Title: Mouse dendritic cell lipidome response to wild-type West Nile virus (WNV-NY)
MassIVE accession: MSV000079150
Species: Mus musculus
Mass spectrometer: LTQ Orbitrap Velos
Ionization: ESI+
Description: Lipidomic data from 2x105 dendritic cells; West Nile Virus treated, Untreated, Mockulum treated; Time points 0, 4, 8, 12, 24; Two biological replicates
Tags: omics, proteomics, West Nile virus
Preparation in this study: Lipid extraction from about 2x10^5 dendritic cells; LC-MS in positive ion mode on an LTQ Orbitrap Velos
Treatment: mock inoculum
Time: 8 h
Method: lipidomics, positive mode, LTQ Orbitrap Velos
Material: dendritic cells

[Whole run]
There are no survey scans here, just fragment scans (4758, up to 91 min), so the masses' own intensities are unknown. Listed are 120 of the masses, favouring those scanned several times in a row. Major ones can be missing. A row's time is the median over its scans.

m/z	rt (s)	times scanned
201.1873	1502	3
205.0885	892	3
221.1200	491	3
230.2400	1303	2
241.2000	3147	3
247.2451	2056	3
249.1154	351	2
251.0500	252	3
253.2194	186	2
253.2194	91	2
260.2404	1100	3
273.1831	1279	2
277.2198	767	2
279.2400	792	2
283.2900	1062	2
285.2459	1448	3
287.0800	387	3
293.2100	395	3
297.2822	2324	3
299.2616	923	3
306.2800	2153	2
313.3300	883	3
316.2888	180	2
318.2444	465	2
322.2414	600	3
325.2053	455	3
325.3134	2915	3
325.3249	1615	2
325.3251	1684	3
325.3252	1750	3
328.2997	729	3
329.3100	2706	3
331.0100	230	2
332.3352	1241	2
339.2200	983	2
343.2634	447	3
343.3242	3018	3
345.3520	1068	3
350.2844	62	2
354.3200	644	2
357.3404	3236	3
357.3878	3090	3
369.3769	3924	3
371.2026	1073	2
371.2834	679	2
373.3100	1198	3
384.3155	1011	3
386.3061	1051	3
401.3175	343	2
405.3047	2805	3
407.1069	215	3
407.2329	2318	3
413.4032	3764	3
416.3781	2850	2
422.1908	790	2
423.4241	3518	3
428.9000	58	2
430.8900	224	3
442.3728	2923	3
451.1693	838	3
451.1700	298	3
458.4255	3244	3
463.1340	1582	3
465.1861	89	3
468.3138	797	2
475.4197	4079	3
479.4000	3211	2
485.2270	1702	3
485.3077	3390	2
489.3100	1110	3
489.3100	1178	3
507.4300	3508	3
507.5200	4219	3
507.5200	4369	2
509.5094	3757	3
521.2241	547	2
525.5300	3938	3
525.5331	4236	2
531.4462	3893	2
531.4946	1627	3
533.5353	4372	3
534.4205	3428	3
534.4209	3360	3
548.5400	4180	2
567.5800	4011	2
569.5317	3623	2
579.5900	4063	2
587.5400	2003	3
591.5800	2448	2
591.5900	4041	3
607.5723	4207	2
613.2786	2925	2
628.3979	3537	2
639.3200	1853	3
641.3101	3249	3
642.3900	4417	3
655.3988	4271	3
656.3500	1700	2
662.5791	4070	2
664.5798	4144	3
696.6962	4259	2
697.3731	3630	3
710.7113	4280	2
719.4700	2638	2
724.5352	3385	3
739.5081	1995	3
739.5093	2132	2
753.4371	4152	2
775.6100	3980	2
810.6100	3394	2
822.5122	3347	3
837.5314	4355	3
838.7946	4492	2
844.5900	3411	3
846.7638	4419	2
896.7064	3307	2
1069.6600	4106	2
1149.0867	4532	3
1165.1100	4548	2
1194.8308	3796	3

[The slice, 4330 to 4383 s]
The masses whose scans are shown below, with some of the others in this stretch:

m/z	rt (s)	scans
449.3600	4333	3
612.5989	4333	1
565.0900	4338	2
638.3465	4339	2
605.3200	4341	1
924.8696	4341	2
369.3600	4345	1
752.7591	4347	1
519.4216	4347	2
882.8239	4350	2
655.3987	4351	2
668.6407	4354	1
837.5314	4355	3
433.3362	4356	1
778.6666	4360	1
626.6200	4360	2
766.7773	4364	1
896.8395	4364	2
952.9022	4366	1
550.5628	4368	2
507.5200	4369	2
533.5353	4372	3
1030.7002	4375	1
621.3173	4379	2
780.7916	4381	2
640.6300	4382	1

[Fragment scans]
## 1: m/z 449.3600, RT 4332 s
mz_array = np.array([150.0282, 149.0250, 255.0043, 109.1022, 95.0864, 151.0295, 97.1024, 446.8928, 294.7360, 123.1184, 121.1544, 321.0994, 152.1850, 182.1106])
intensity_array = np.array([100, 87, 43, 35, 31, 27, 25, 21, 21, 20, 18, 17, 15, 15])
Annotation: By mass alone: 123.1184 C9H15+, 97.1024 C7H13+. No confident formula. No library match.

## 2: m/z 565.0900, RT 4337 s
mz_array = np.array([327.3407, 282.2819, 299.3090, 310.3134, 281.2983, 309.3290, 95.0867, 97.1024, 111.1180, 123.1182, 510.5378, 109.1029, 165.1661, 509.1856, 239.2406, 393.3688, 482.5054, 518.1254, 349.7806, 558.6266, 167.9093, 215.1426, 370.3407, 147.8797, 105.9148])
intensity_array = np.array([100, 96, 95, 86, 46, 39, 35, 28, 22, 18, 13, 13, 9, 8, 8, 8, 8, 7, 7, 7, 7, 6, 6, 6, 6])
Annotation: By mass alone: 165.1661 C12H21+, 111.1180 C8H15+, 109.1029 C8H13+, 97.1024 C7H13+, 95.0867 C7H11+. No confident formula. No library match.

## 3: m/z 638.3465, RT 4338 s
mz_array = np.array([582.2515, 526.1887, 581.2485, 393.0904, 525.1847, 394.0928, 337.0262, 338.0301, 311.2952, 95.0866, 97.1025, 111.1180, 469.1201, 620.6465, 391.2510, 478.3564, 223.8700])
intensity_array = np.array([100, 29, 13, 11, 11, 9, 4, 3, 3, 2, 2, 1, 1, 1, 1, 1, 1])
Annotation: Best ion formula, uncertain: C33H54NO7P2+. This ion alone may not settle the call. Much of the strong signal is not assigned to this ion.

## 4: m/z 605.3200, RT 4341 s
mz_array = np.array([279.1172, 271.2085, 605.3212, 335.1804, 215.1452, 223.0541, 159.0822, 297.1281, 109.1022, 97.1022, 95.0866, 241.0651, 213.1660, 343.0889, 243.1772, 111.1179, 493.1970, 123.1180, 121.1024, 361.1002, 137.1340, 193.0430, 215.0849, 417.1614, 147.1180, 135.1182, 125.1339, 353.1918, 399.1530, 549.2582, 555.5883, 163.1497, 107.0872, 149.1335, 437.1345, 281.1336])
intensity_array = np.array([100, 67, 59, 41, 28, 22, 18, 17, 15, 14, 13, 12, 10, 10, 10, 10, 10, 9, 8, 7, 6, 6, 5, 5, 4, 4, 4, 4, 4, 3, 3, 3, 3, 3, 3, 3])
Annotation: Level 3: C33H50O6P2 | [M+H]+ | Bis (2,4-di-tert-butylphenyl) pentaerythritol diphosphite or isomer | CC(C)(C)c1ccc(OP2OCC3(CO2)COP(Oc2ccc(C(C)(C)C)cc2C(C)(C)C)OC3)c(C(C)(C)C)c1.
Peaks:
605.3212 C33H51O6P2+ precursor
271.2085 C19H27O+
243.1772 C17H23O+
215.1452 C15H19O+
213.1660 C16H21+
159.0822 C11H11O+

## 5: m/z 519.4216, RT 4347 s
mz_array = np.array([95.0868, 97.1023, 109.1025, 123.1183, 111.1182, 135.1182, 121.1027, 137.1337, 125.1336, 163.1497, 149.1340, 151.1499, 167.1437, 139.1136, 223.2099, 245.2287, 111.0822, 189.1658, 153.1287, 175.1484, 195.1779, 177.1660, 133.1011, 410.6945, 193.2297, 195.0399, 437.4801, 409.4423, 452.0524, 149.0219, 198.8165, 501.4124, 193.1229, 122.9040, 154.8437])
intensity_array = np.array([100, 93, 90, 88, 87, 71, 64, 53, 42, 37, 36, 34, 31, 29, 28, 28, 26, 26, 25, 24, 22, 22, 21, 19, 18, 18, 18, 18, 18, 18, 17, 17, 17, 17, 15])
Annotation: Neutral losses: H2O to 501.4124. Formula candidates: C36H55O2+, score 0.71; C31H55N2O4+, score 0.21. If C36H55O2+: peaks explained: 501.4124 C36H53O+, 245.2287 C18H29+, 223.2099 C15H27O+, 195.1779 C13H23O+, 193.1229 C12H17O2+, 189.1658 C14H21+, 177.1660 C13H21+, 175.1484 C13H19+, 167.1437 C11H19O+, 163.1497 C12H19+, 153.1287 C10H17O+, 151.1499 C11H19+, 149.1340 C11H17+, 139.1136 C9H15O+, 137.1337 C10H17+, 135.1182 C10H15+, 133.1011 C10H13+, 125.1336 C9H17+, 123.1183 C9H15+, 121.1027 C9H13+, 111.1182 C8H15+, 111.0822 C7H11O+, 109.1025 C8H13+, 97.1023 C7H13+, 95.0868 C7H11+. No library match.

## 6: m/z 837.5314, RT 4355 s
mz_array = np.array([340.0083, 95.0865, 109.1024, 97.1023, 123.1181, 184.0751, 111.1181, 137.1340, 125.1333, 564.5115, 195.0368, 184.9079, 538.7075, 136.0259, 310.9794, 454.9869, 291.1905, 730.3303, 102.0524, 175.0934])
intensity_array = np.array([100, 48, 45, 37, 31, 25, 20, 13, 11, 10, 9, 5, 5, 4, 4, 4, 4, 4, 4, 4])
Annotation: By mass alone: 125.1333 C9H17+, 111.1181 C8H15+, 97.1023 C7H13+. No confident formula. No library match.

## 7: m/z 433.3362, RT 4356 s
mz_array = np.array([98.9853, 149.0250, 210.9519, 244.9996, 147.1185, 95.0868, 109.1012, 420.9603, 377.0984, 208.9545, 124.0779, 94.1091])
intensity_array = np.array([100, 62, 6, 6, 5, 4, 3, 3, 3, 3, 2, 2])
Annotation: Best ion formula, uncertain: C27H45O4+. Much of the strong signal is not assigned to this ion.

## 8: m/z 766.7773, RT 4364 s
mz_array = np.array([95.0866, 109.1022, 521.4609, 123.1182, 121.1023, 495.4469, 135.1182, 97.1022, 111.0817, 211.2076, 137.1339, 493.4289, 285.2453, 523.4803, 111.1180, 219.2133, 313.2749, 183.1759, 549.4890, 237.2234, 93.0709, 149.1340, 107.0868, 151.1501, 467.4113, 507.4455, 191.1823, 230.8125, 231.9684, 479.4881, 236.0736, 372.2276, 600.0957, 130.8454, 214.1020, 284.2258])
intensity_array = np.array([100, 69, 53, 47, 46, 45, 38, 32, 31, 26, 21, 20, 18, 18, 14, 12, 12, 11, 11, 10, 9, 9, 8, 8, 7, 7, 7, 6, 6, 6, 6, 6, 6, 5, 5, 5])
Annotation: By mass alone: 151.1501 C11H19+, 111.1180 C8H15+, 107.0868 C8H11+, 97.1022 C7H13+. No confident formula. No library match.

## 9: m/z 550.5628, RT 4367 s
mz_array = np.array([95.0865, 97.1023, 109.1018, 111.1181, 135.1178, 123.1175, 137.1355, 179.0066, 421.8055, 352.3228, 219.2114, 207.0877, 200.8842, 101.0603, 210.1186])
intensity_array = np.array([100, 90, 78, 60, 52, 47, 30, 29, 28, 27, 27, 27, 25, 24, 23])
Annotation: Best ion formula, uncertain: C36H72NO2+. A better scan would help confirm this.
Peaks:
352.3228 C22H42NO2+
219.2114 C16H27+
137.1355 C10H17+
135.1178 C10H15+
123.1175 C9H15+
111.1181 C8H15+
109.1018 C8H13+
101.0603 C5H9O2+
97.1023 C7H13+
95.0865 C7H11+

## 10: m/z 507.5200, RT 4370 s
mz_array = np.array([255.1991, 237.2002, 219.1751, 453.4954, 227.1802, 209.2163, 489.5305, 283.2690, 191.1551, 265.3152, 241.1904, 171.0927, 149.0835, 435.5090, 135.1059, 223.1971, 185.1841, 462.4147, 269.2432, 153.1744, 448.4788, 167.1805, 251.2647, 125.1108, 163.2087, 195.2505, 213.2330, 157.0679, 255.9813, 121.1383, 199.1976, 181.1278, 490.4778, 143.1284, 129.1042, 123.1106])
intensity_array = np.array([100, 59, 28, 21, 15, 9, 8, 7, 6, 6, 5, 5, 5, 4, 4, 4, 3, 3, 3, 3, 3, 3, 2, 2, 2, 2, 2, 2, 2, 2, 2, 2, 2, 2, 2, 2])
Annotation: Best ion formula, uncertain: C34H67O2+. A better scan would help confirm this. Much of the strong signal is not assigned to this ion.

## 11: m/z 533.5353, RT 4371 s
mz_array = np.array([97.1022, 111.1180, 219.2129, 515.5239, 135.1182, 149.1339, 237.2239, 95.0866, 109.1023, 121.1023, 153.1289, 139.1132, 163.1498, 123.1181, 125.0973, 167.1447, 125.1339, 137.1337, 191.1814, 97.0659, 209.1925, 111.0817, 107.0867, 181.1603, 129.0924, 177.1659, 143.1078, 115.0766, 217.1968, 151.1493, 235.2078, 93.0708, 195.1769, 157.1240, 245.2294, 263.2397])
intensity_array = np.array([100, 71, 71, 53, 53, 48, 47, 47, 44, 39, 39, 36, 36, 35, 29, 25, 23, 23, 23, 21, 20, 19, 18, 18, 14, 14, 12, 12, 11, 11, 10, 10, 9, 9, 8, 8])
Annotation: Best ion formula, uncertain: C36H69O2+. A better scan would help confirm this.
Chance of each structure for C36H68O2 [M+H]+:
[(Z)-icos-8-enyl] (Z)-hexadec-6-enoate, CCCCCCCCCC=CCCCCC(=O)OCCCCCCCC=CCCCCCCCCCCC: 0.32
other: 0.68
Peaks:
515.5239 C36H67O+ (loss of H2O)
263.2397 C18H31O+
245.2294 C18H29+
237.2239 C16H29O+
235.2078 C16H27O+
219.2129 C16H27+
217.1968 C16H25+
209.1925 C14H25O+
195.1769 C13H23O+
191.1814 C14H23+
181.1603 C12H21O+
177.1659 C13H21+
167.1447 C11H19O+
163.1498 C12H19+
157.1240 C9H17O2+
153.1289 C10H17O+
151.1493 C11H19+
149.1339 C11H17+
143.1078 C8H15O2+
139.1132 C9H15O+
137.1337 C10H17+
135.1182 C10H15+
129.0924 C7H13O2+
125.1339 C9H17+
125.0973 C8H13O+
123.1181 C9H15+
121.1023 C9H13+
115.0766 C6H11O2+
111.1180 C8H15+
111.0817 C7H11O+
109.1023 C8H13+
107.0867 C8H11+
97.1022 C7H13+
97.0659 C6H9O+
95.0866 C7H11+
93.0708 C7H9+

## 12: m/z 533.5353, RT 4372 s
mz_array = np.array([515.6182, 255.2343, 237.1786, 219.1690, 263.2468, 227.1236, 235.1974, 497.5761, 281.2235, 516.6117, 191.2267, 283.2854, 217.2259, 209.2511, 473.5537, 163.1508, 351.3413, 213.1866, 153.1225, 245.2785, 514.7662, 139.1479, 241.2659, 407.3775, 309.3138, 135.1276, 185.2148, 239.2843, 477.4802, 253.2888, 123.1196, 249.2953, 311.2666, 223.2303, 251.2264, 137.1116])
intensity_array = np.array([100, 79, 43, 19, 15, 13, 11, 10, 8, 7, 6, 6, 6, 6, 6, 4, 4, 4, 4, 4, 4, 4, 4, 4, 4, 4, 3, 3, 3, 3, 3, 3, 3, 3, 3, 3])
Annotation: Best ion formula, uncertain: C36H69O2+. A better scan would help confirm this. Much of the strong signal is not assigned to this ion.

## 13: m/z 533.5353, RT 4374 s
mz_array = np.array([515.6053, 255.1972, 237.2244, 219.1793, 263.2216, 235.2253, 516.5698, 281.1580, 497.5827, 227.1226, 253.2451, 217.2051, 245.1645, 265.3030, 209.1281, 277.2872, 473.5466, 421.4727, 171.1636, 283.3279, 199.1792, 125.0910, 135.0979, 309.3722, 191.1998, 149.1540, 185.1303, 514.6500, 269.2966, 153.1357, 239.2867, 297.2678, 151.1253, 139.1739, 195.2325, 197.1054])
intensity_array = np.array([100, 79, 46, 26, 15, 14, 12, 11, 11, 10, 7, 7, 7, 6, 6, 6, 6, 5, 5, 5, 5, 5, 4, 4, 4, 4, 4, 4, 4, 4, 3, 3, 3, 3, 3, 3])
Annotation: Best ion formula, uncertain: C36H69O2+. A better scan would help confirm this. Much of the strong signal is not assigned to this ion.

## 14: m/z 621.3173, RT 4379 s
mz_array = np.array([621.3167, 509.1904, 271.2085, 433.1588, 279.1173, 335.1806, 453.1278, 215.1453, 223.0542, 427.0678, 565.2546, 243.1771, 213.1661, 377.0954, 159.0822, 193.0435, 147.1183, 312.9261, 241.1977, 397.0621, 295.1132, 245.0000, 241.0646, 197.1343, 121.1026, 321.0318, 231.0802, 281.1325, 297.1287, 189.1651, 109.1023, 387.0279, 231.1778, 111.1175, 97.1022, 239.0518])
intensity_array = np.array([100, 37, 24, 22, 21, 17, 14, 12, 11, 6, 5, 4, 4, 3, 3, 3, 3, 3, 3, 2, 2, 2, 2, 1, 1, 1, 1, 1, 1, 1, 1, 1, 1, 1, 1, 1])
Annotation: C33H51O7P2+; most likely C33H50O7P2 as [M+H]+. No structure assigned. Likely class: Benzene and substituted derivatives.
Peaks:
621.3167 C33H51O7P2+ precursor
565.2546 C29H43O7P2+ (loss of C4H8)
509.1904 C25H35O7P2+
453.1278 C21H27O7P2+
433.1588 C19H31O7P2+
397.0621 C17H19O7P2+
377.0954 C15H23O7P2+
271.2085 C19H27O+
243.1771 C17H23O+
241.1977 C18H25+
241.0646 C11H14O4P+
215.1453 C15H19O+
213.1661 C16H21+
159.0822 C11H11O+
147.1183 C11H15+

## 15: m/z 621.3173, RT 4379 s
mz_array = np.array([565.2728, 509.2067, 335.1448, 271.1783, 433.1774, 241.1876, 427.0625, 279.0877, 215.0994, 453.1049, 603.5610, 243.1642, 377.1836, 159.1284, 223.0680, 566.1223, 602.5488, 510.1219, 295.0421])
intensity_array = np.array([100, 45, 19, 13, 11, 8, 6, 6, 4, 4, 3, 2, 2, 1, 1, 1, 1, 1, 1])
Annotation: Composition C33H51O7P2+; not identified further. A better scan would help confirm this. Much of the strong signal is not assigned to this ion.

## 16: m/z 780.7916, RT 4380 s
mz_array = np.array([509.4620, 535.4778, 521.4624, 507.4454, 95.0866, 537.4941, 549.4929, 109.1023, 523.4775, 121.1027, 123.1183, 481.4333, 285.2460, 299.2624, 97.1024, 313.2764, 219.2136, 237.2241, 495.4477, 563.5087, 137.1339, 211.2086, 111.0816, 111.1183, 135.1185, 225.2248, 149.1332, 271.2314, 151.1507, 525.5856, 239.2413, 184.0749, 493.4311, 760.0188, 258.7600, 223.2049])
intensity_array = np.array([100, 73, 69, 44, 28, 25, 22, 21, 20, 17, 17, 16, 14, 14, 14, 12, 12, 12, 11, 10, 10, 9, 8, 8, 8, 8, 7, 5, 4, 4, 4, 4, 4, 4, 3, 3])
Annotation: By mass alone: 135.1185 C10H15+, 123.1183 C9H15+, 121.1027 C9H13+, 111.1183 C8H15+, 97.1024 C7H13+, 95.0866 C7H11+. No confident formula. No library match.

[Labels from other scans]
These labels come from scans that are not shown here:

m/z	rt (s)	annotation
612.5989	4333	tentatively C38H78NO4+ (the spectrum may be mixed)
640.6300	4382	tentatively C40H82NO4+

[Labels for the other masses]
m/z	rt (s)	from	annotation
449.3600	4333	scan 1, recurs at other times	unassigned (perhaps background, or a peak's tail)
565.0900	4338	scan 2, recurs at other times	unassigned (perhaps background, or a peak's tail)
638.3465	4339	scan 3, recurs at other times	tentatively C33H54NO7P2+ (the spectrum may be mixed) (perhaps background, or a peak's tail)
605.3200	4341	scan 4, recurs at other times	tentatively Bis (2,4-di-tert-butylphenyl) pentaerythritol diphosphite or an isomer, C33H50O6P2 [M+H]+, usually a lab contaminant (perhaps background, or a peak's tail)
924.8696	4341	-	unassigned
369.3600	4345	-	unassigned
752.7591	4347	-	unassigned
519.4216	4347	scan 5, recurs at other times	unassigned (perhaps background, or a peak's tail)
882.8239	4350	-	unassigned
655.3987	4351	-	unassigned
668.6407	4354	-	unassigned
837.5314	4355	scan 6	unassigned
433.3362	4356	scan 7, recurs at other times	tentatively C27H45O4+ (the spectrum may be mixed) (perhaps background, or a peak's tail)
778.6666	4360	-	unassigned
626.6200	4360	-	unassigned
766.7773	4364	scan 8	unassigned
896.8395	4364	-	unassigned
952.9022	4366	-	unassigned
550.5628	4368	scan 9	tentatively C36H72NO2+
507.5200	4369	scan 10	tentatively C34H67O2+ (the spectrum may be mixed)
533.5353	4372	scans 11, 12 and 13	tentatively C36H69O2+
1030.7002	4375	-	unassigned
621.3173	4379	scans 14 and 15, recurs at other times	probably C33H50O7P2 [M+H]+ (perhaps background, or a peak's tail)
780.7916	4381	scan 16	unassigned